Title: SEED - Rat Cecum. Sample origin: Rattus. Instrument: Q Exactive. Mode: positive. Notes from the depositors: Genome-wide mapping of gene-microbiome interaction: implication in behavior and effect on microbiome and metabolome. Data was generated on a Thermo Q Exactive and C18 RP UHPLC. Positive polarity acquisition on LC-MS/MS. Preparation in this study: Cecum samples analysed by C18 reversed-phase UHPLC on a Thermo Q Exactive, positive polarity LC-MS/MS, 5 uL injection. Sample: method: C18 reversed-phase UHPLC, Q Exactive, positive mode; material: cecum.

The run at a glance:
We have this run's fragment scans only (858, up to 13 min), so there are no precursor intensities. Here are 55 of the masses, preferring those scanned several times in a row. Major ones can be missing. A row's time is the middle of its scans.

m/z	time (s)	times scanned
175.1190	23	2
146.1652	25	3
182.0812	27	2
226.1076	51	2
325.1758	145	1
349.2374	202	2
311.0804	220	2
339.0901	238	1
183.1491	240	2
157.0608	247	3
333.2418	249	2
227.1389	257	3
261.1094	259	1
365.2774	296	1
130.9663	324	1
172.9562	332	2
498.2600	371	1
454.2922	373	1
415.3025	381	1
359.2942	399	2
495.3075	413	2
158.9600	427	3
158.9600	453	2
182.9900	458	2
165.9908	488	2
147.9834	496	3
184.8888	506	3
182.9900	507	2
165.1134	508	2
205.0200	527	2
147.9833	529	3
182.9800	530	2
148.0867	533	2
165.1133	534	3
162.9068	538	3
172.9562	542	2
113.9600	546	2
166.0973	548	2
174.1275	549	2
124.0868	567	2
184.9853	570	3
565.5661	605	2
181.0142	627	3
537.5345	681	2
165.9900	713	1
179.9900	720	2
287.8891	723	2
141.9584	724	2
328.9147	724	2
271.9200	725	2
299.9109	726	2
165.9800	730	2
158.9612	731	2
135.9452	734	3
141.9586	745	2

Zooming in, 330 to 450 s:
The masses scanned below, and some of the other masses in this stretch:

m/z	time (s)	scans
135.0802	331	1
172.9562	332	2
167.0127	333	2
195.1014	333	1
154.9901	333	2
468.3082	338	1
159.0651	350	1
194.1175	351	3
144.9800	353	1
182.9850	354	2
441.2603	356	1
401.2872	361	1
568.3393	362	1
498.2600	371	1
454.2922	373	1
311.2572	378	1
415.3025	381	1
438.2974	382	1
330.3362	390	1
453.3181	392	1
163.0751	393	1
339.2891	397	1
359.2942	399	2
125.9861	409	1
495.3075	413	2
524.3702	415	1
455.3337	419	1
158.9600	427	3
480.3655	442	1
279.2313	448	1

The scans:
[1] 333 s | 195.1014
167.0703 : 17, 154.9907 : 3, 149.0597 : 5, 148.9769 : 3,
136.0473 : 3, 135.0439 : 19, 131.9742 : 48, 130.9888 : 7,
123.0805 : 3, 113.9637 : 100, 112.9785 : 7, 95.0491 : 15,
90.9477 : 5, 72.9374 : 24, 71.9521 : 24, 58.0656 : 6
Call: Likely formula C11H14O3 ([M+H]+, ion C11H15O3+). Some main peaks are unassigned, so the spectrum may be mixed.

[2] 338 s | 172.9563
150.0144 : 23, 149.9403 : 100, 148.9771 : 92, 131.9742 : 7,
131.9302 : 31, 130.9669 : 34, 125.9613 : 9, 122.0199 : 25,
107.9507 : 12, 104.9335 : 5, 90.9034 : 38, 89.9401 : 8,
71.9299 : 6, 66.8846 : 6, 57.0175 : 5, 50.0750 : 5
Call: Likely inorganic or metal-containing ion.

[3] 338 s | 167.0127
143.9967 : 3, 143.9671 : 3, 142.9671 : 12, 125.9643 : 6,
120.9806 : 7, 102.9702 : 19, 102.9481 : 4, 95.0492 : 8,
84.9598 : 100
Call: Likely inorganic or metal-containing ion.

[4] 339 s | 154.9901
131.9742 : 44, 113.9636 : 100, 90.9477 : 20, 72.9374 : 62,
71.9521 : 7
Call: Likely inorganic or metal-containing ion.

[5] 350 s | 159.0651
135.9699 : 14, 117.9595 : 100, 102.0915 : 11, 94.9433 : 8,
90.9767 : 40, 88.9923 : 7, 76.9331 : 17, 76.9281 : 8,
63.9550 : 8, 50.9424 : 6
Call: Likely inorganic or metal-containing ion.

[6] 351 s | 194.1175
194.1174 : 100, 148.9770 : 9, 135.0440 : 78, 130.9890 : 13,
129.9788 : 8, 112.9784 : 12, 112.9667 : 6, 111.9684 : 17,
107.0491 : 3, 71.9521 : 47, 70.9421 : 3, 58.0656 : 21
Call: Likely formula C11H16NO2 ([M]+, ion C11H16NO2+).

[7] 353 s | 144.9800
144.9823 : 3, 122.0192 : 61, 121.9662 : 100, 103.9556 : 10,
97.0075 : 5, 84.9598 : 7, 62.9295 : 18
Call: Likely inorganic or metal-containing ion.

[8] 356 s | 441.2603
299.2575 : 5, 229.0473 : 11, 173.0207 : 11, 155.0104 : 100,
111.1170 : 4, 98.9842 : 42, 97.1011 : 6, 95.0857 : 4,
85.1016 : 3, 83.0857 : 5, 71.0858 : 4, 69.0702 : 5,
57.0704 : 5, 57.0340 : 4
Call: A weak lead: LPG O-14:1, C20H41O8P, [M+H]+.
Annotated peaks: 299.2575 C18H35O3+; 229.0473 C6H14O7P+; 173.0207 C3H10O6P+; 155.0104 C3H8O5P+; 98.9842 H4O4P+; 97.1011 C7H13+; 83.0857 C6H11+; 71.0858 C5H11+; 69.0702 C5H9+; 57.0704 C4H9+; 57.0340 C3H5O+

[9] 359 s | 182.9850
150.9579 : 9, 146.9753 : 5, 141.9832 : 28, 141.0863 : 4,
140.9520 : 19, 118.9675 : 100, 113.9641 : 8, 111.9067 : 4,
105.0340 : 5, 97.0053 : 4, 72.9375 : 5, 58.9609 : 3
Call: Likely inorganic or metal-containing ion.

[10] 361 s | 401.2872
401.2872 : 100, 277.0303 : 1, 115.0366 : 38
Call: Likely formula C20H42O6 ([M+Na]+, ion C20H42NaO6+). A better scan would help confirm this.
Annotated peaks: 401.2872 C20H42NaO6+ (precursor); 115.0366 C3H8NaO3+

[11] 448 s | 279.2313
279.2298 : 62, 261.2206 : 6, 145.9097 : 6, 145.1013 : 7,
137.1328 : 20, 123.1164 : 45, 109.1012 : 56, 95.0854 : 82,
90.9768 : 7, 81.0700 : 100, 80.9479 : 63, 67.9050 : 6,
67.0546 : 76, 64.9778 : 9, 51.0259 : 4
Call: Candidate ion formulas, none certain: C18H31O2+ 0.93. If C18H31O2+: peaks explained: 261.2206 C18H29O+, 145.1013 C11H13+, 137.1328 C10H17+, 123.1164 C9H15+, 109.1012 C8H13+, 95.0854 C7H11+, 81.0700 C6H9+, 67.0546 C5H7+. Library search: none.

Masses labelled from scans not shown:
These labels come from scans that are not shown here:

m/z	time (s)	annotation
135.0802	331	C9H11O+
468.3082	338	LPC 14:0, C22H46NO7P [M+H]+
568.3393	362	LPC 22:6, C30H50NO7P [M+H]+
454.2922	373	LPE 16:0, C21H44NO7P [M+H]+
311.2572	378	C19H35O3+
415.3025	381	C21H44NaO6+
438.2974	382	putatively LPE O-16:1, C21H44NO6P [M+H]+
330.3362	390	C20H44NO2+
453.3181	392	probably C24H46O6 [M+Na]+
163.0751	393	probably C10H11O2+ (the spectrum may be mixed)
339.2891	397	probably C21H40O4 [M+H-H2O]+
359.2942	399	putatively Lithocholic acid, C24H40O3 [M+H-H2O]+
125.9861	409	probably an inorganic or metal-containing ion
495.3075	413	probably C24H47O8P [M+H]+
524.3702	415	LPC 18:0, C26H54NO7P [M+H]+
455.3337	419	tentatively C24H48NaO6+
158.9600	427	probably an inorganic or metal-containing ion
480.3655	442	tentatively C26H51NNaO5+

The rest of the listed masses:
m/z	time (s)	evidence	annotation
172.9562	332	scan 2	probably an inorganic or metal-containing ion
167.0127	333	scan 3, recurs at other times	probably an inorganic or metal-containing ion (perhaps background, or a peak's tail)
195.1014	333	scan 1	probably C11H14O3 [M+H]+ (the spectrum may be mixed)
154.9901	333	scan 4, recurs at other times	probably an inorganic or metal-containing ion (perhaps background, or a peak's tail)
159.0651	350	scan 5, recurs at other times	probably an inorganic or metal-containing ion (perhaps background, or a peak's tail)
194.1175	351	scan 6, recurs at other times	probably C11H16NO2 [M]+ (perhaps background, or a peak's tail)
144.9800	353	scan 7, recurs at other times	probably an inorganic or metal-containing ion (perhaps background, or a peak's tail)
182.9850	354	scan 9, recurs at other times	probably an inorganic or metal-containing ion (perhaps background, or a peak's tail)
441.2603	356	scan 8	tentatively LPG O-14:1, C20H41O8P [M+H]+
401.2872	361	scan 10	probably C20H42O6 [M+Na]+
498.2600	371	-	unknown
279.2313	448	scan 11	unknown